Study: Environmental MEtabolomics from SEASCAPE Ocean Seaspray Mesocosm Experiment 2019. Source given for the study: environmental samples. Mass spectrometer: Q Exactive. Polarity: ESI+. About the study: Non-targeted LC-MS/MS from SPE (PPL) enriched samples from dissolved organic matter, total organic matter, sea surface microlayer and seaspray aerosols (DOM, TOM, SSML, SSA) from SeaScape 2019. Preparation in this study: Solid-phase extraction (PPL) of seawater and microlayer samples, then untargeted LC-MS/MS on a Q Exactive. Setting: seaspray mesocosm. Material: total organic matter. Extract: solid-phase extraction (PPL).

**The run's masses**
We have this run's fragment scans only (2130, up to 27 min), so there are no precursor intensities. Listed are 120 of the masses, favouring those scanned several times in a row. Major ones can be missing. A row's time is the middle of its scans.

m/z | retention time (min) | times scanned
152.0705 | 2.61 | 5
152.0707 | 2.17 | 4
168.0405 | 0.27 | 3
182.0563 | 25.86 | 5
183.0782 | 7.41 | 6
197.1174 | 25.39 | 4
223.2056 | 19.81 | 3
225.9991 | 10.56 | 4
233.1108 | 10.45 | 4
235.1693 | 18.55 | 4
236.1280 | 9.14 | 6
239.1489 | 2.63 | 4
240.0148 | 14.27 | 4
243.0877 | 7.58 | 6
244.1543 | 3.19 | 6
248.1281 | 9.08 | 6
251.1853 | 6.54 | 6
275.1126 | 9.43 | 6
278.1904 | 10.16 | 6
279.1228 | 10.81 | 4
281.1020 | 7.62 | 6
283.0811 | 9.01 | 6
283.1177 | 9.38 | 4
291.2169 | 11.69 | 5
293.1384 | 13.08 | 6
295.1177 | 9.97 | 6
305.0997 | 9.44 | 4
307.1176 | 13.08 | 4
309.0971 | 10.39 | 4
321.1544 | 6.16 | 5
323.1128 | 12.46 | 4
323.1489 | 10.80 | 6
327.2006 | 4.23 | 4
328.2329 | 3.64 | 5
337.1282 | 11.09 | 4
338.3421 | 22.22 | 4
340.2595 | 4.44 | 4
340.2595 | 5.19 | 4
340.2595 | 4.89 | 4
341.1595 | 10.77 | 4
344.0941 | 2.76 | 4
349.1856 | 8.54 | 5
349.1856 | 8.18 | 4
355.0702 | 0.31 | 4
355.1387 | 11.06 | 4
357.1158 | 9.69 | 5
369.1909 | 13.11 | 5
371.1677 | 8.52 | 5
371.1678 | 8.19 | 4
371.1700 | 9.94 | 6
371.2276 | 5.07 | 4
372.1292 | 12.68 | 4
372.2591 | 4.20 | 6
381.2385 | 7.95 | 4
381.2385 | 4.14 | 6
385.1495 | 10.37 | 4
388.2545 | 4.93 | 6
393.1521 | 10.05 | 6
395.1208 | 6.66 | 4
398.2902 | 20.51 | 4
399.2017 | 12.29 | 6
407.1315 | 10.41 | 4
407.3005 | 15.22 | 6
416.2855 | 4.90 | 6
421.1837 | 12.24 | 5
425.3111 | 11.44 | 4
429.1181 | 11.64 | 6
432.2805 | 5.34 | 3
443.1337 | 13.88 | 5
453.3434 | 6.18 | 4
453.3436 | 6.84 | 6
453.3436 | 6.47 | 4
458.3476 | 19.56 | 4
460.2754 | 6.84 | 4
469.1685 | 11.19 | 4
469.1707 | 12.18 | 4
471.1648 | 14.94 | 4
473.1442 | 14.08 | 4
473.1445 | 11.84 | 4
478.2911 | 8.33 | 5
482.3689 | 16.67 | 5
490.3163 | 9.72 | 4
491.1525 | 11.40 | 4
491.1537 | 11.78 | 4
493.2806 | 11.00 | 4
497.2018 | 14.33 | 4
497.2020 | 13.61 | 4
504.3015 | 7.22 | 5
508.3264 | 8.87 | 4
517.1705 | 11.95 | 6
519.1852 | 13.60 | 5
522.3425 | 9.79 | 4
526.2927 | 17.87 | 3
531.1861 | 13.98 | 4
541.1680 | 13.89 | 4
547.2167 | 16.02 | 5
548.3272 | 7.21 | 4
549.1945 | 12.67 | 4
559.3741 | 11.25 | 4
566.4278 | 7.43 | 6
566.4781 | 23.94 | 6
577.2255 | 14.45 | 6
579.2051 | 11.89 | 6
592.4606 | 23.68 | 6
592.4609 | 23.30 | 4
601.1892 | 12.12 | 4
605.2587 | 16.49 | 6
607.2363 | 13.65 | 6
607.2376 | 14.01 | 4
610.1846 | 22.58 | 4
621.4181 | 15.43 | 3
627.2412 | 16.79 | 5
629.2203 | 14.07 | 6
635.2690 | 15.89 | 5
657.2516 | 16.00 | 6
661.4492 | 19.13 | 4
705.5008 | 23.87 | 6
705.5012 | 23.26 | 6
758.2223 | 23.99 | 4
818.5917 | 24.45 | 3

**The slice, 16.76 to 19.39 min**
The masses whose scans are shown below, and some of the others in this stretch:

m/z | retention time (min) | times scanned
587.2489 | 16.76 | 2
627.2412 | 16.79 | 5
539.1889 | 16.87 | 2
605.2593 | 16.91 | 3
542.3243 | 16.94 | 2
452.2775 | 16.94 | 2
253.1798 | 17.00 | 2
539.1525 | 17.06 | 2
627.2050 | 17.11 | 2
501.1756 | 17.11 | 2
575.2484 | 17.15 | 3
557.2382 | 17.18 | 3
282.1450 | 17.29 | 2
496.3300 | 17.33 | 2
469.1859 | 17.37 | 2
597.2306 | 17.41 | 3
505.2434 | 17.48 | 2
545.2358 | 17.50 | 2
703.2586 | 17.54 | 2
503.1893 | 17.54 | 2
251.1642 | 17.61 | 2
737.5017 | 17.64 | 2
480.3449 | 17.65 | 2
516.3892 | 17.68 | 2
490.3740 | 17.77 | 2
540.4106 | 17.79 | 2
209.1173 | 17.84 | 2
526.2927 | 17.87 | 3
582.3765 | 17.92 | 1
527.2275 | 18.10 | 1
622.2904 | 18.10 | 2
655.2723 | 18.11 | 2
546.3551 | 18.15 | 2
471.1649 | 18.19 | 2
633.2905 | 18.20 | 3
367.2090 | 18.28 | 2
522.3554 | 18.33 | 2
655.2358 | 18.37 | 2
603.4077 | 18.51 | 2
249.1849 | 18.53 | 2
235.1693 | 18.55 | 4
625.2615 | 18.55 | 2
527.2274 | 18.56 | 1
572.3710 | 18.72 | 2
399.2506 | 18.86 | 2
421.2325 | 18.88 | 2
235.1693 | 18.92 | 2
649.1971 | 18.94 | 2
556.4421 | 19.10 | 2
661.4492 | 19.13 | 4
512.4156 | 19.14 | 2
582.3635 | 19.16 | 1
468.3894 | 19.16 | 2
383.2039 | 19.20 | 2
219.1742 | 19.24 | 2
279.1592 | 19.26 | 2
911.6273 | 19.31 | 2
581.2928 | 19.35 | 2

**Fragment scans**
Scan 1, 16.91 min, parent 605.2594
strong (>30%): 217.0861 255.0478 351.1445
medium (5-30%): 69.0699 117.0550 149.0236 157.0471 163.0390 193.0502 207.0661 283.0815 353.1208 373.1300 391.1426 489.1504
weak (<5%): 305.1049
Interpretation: Tentative composition C31H41O12+. A better scan would help confirm this.

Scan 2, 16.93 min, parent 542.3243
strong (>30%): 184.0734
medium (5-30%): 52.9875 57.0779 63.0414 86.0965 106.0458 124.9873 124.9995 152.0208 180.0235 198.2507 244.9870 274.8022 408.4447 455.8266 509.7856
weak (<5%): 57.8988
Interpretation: Ion formula C28H49NO7P+; adduct and structure open. A better scan would help confirm this.
Peak assignments:
  86.0965: C5H12N+
  124.9995: C2H6O4P+
  184.0734: C5H15NO4P+

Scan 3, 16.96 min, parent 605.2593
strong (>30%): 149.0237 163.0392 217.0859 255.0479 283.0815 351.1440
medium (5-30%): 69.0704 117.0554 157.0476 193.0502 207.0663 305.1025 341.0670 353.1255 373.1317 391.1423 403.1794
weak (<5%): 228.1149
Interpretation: Likely formula C31H40O12 ([M+H]+, ion C31H41O12+). A better scan would help confirm this.
Peak assignments:
  69.0704: C5H9+
  117.0554: C5H9O3+
  149.0237: C8H5O3+
  163.0392: C9H7O3+
  193.0502: C10H9O4+
  217.0859: C13H13O3+
  283.0815: C13H15O7+
  305.1025: C16H17O6+
  351.1440: C18H23O7+

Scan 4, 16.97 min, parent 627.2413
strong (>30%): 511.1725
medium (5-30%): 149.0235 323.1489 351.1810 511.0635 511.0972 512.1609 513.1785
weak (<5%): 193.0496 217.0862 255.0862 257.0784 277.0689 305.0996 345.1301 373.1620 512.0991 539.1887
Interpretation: Likely formula C31H40O12 ([M+Na]+, ion C31H40NaO12+).
Peak assignments:
  149.0235: C8H5O3+
  193.0496: C10H9O4+
  217.0862: C13H13O3+
  305.0996: C14H18NaO6+
  323.1489: C17H23O6+
  351.1810: C19H27O6+

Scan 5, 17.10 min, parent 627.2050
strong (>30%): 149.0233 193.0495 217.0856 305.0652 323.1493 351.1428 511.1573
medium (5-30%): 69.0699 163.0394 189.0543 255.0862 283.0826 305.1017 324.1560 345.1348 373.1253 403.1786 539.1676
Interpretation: Likely formula C30H36O13 ([M+Na]+, ion C30H36NaO13+).
Peak assignments:
  69.0699: C5H9+
  149.0233: C8H5O3+
  163.0394: C9H7O3+
  189.0543: C11H9O3+
  193.0495: C10H9O4+
  217.0856: C13H13O3+
  255.0862: C12H15O6+
  305.0652: C15H13O7+
  305.1017: C16H17O6+
  323.1493: C17H23O6+
  324.1560: C17H24O6+•
  351.1428: C18H23O7+
  373.1253: C18H22NaO7+
  511.1573: C25H28NaO10+

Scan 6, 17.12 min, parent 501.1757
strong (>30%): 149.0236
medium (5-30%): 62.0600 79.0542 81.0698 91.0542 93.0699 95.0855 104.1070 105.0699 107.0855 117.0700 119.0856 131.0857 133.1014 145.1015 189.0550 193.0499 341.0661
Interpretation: Likely formula C26H28O10 ([M+H]+, ion C26H29O10+).
Peak assignments:
  79.0542: C6H7+
  81.0698: C6H9+
  91.0542: C7H7+
  93.0699: C7H9+
  95.0855: C7H11+
  105.0699: C8H9+
  107.0855: C8H11+
  117.0700: C9H9+
  119.0856: C9H11+
  131.0857: C10H11+
  133.1014: C10H13+
  145.1015: C11H13+
  149.0236: C8H5O3+
  189.0550: C11H9O3+
  193.0499: C10H9O4+
  341.0661: C18H13O7+

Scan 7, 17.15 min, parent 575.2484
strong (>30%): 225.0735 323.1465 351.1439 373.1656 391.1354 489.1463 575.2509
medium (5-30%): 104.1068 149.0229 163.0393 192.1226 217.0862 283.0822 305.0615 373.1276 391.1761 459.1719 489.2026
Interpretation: By mass alone: 104.1068 C5H14NO+. No confident formula. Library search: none.

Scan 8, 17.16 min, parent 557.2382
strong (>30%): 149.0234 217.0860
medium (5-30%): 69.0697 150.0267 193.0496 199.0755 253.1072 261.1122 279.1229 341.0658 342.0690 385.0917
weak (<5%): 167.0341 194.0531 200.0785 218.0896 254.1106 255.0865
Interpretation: Tentative composition C30H37O10+.
Peak assignments:
  69.0697: C5H9+
  149.0234: C8H5O3+
  193.0496: C10H9O4+
  199.0755: C13H11O2+
  217.0860: C13H13O3+
  253.1072: C13H17O5+
  261.1122: C15H17O4+
  279.1229: C15H19O5+
  341.0658: C18H13O7+
  385.0917: C20H17O8+

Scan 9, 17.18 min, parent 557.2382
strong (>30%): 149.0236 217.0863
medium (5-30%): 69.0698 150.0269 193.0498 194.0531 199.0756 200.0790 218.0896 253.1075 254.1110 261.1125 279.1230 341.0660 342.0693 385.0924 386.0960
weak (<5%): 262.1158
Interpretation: Tentative composition C30H37O10+.
Peak assignments:
  69.0698: C5H9+
  149.0236: C8H5O3+
  193.0498: C10H9O4+
  199.0756: C13H11O2+
  217.0863: C13H13O3+
  253.1075: C13H17O5+
  261.1125: C15H17O4+
  279.1230: C15H19O5+
  341.0660: C18H13O7+
  385.0924: C20H17O8+

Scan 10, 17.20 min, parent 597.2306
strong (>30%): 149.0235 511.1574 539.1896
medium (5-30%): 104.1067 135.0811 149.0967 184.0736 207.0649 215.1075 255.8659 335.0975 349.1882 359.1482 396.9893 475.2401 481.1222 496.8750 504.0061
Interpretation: Tentative composition C30H38NaO11+. A better scan would help confirm this.
Peak assignments:
  135.0811: C9H11O+
  149.0235: C8H5O3+
  149.0967: C10H13O+
  207.0649: C11H11O4+
  215.1075: C14H15O2+
  335.0975: C13H19O10+
  359.1482: C20H23O6+
  511.1574: C25H28NaO10+

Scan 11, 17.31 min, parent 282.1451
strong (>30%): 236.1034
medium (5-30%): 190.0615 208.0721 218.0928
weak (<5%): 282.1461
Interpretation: [M+H]+ of C13H19N3O4; best candidate, uncertain: CCOC(=O)C(=CNc1cc(C)nn1C)C(=O)OCC.
Structure candidates for C13H19N3O4 [M+H]+, most likely first:
  CCOC(=O)C(=CNc1cc(C)nn1C)C(=O)OCC: 0.52
  CCOC(=O)C(=CNc1ccnn1CC)C(=O)OCC: 0.06
  CCOC(=O)Nc1cc(NC(=O)OCC)c(C)nc1C: 0.05
  none of these: 0.37
Peak assignments:
  190.0615: C11H10O3+•
  208.0721: C9H10N3O3+
  218.0928: C11H12N3O2+
  236.1034: C11H14N3O3+
  282.1461: precursor

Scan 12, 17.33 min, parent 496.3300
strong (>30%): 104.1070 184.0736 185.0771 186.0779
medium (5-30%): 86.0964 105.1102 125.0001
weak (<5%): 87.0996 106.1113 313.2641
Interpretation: By mass alone: 104.1070 C5H14NO+, 86.0964 C5H12N+. No confident formula. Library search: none.

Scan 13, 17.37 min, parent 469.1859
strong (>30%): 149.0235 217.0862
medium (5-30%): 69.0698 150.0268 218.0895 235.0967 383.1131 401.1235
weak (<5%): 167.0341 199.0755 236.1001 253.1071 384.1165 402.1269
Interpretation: Tentative composition C26H29O8+.
Peak assignments:
  69.0698: C5H9+
  149.0235: C8H5O3+
  217.0862: C13H13O3+
  235.0967: C13H15O4+
  383.1131: C21H19O7+
  401.1235: C21H21O8+

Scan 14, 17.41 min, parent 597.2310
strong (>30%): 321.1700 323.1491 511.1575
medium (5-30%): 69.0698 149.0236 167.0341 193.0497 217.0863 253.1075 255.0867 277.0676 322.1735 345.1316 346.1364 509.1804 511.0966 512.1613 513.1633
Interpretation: Likely formula C30H38O11 ([M+Na]+, ion C30H38NaO11+). This ion alone may not settle the call.
Peak assignments:
  69.0698: C5H9+
  149.0236: C8H5O3+
  167.0341: C8H7O4+
  193.0497: C10H9O4+
  217.0863: C13H13O3+
  253.1075: C13H17O5+
  255.0867: C12H15O6+
  277.0676: C12H14NaO6+
  321.1700: C18H25O5+
  323.1491: C17H23O6+
  345.1316: C17H22NaO6+
  509.1804: C28H29O9+
  511.1575: C25H28NaO10+

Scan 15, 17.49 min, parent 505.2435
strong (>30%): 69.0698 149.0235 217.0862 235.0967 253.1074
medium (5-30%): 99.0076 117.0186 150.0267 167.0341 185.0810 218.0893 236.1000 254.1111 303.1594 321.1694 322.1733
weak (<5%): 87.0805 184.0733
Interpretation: Tentative composition C27H37O9+.
Peak assignments:
  69.0698: C5H9+
  87.0805: C5H11O+
  99.0076: C4H3O3+
  117.0186: C4H5O4+
  149.0235: C8H5O3+
  167.0341: C8H7O4+
  185.0810: C9H13O4+
  217.0862: C13H13O3+
  235.0967: C13H15O4+
  253.1074: C13H17O5+
  303.1594: C18H23O4+
  321.1694: C18H25O5+

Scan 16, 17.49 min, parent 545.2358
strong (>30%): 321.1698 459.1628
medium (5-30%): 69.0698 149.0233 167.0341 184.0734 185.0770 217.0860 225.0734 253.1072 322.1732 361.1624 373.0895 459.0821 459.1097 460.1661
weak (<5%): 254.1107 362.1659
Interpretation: Likely formula C27H38O10 ([M+Na]+, ion C27H38NaO10+).
Peak assignments:
  69.0698: C5H9+
  149.0233: C8H5O3+
  167.0341: C8H7O4+
  217.0860: C13H13O3+
  225.0734: C9H14NaO5+
  253.1072: C13H17O5+
  321.1698: C18H25O5+
  361.1624: C18H26NaO6+
  373.0895: C17H18NaO8+
  459.1628: C22H28NaO9+

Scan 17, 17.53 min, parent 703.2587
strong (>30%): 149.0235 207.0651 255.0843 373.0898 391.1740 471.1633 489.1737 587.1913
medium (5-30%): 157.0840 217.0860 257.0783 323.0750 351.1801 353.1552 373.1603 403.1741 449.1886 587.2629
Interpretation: Likely formula C33H44O15 ([M+Na]+, ion C33H44NaO15+).
Peak assignments:
  149.0235: C8H5O3+
  157.0840: C6H14NaO3+
  207.0651: C11H11O4+
  217.0860: C13H13O3+
  255.0843: C10H16NaO6+
  257.0783: C13H14NaO4+
  323.0750: C15H15O8+
  351.1801: C19H27O6+
  373.0898: C17H18NaO8+

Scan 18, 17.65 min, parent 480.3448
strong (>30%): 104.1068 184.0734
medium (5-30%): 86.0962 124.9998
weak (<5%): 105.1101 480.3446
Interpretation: Ion formula C24H51NO6P+; adduct and structure open.
Peak assignments:
  86.0962: C5H12N+
  104.1068: C5H14NO+
  124.9998: C2H6O4P+
  184.0734: C5H15NO4P+
  480.3446: precursor

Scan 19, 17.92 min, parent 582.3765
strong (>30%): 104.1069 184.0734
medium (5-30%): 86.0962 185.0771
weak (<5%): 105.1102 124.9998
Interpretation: Ion formula C28H57NO9P+; adduct and structure open.
Peak assignments:
  86.0962: C5H12N+
  104.1069: C5H14NO+
  124.9998: C2H6O4P+
  184.0734: C5H15NO4P+

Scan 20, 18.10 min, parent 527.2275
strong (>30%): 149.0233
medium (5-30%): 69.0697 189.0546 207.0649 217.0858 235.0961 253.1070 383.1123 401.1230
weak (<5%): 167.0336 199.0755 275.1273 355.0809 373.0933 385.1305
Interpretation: Tentative composition C29H35O9+.
Peak assignments:
  69.0697: C5H9+
  149.0233: C8H5O3+
  167.0336: C8H7O4+
  189.0546: C11H9O3+
  207.0649: C11H11O4+
  217.0858: C13H13O3+
  235.0961: C13H15O4+
  253.1070: C13H17O5+
  383.1123: C21H19O7+
  401.1230: C21H21O8+

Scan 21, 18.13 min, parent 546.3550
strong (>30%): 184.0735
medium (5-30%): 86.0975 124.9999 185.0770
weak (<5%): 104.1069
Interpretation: Lipid: LPC 20:3 (C28H52NO7P, [M+H]+). Double-bond position and branching are not determined.
Peak assignments:
  124.9999: C2H6O4P+
  184.0735: C5H15NO4P+

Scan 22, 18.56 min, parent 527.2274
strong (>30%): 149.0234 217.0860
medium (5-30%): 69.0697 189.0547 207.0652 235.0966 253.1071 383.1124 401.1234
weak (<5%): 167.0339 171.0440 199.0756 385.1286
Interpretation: Tentative composition C29H35O9+.
Peak assignments:
  69.0697: C5H9+
  149.0234: C8H5O3+
  167.0339: C8H7O4+
  189.0547: C11H9O3+
  207.0652: C11H11O4+
  217.0860: C13H13O3+
  235.0966: C13H15O4+
  253.1071: C13H17O5+
  383.1124: C21H19O7+
  401.1234: C21H21O8+

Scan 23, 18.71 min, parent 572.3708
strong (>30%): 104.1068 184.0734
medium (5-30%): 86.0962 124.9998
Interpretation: LPC 22:4, C30H54NO7P, [M+H]+; lysophosphatidylcholine by its class-specific fragments. The chain is known only by its carbons and double bonds.
Peak assignments:
  86.0962: C5H12N+
  104.1068: C5H14NO+
  124.9998: C2H6O4P+
  184.0734: C5H15NO4P+

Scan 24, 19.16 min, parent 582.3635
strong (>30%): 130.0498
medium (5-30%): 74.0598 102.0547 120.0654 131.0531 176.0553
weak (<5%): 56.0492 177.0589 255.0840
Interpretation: Tentative composition C31H52NO9+.
Peak assignments:
  74.0598: C3H8NO+
  102.0547: C4H8NO2+
  120.0654: C4H10NO3+
  130.0498: C5H8NO3+
  176.0553: C6H10NO5+

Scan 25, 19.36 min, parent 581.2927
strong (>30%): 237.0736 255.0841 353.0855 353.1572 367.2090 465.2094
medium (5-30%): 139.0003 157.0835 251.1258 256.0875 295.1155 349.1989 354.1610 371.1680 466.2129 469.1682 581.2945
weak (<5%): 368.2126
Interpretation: Likely formula C28H46O11 ([M+Na]+, ion C28H46NaO11+).
Peak assignments:
  139.0003: C4H4NaO4+
  157.0835: C6H14NaO3+
  237.0736: C10H14NaO5+
  251.1258: C12H20NaO4+
  255.0841: C10H16NaO6+
  295.1155: C13H20NaO6+
  349.1989: C18H30NaO5+
  353.0855: C14H18NaO9+
  353.1572: C16H26NaO7+
  367.2090: C18H32NaO6+
  371.1680: C16H28NaO8+
  465.2094: C22H34NaO9+
  469.1682: C20H30NaO11+
  581.2945: precursor

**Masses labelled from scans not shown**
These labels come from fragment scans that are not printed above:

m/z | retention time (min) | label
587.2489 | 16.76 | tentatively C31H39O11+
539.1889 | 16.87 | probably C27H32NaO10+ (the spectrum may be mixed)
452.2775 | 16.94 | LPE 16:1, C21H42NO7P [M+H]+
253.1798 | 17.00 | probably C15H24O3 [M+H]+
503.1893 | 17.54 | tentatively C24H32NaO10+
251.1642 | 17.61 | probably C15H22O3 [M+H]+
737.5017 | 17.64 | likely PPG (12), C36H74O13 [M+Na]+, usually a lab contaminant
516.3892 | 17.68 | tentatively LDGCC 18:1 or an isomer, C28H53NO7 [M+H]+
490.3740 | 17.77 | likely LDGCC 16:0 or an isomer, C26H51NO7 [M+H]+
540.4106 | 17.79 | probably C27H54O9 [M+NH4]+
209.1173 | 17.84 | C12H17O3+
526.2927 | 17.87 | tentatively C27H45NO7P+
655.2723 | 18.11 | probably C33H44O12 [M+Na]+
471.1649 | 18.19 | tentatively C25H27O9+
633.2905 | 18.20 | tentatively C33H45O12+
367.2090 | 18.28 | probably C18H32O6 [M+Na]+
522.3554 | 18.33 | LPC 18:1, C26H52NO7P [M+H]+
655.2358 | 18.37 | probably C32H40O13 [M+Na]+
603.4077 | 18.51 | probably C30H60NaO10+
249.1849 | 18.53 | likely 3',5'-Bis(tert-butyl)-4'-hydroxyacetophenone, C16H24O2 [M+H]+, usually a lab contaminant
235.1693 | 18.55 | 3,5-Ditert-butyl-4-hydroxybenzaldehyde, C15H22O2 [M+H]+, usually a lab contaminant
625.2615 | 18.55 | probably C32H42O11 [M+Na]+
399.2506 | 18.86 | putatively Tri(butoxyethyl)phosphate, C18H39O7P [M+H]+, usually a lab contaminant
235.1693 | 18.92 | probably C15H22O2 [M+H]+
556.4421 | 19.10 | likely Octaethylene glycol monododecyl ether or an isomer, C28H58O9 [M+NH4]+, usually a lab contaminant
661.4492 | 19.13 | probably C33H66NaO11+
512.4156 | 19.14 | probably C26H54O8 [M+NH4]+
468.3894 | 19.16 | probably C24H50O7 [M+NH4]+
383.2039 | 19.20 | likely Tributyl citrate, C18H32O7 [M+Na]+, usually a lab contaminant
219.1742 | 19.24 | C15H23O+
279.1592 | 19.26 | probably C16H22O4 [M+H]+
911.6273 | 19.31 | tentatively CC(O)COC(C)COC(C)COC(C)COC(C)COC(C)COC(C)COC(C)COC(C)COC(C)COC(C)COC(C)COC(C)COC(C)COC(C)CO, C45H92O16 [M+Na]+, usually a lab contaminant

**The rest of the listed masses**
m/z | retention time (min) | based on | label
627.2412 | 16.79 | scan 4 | probably C31H40O12 [M+Na]+
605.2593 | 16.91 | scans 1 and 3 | probably C31H40O12 [M+H]+
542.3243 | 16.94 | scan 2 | probably C28H49NO7P+
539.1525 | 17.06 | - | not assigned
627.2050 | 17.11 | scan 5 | probably C30H36O13 [M+Na]+
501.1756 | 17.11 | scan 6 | probably C26H28O10 [M+H]+
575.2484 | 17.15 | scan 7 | not assigned
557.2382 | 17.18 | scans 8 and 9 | tentatively C30H37O10+
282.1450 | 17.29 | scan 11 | tentatively CCOC(=O)C(=CNc1cc(C)nn1C)C(=O)OCC, C13H19N3O4 [M+H]+
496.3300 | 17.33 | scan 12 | not assigned
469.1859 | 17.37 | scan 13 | tentatively C26H29O8+
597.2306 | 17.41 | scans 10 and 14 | probably C30H38O11 [M+Na]+
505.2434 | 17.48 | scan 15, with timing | probably [M+H-H2O]+ of the molecule that gives 545.2358 (C27H38O10)
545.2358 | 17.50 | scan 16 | probably C27H38O10 [M+Na]+
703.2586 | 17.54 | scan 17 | probably C33H44O15 [M+Na]+
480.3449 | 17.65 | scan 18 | C24H51NO6P+
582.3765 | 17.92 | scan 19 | C28H57NO9P+
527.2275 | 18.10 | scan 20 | tentatively C29H35O9+
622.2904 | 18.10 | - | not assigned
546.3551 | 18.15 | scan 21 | LPC 20:3, C28H52NO7P [M+H]+
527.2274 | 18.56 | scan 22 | tentatively C29H35O9+
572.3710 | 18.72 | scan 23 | LPC 22:4, C30H54NO7P [M+H]+
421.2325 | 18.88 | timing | probably [M+Na]+ of the molecule that gives 399.2506 (putatively Tri(butoxyethyl)phosphate), usually a lab contaminant
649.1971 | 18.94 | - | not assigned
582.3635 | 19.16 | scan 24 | tentatively C31H52NO9+
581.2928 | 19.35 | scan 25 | probably C28H46O11 [M+Na]+

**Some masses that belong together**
- At 17.50 min, 2 masses probably come from one molecule, C27H38O10: 545.2358 [M+Na]+ and 505.2434 [M+H-H2O]+.
- At 18.86 min, 2 masses probably come from one molecule, putatively Tri(butoxyethyl)phosphate (C18H39O7P), usually a lab contaminant: 399.2506 [M+H]+ and 421.2325 [M+Na]+.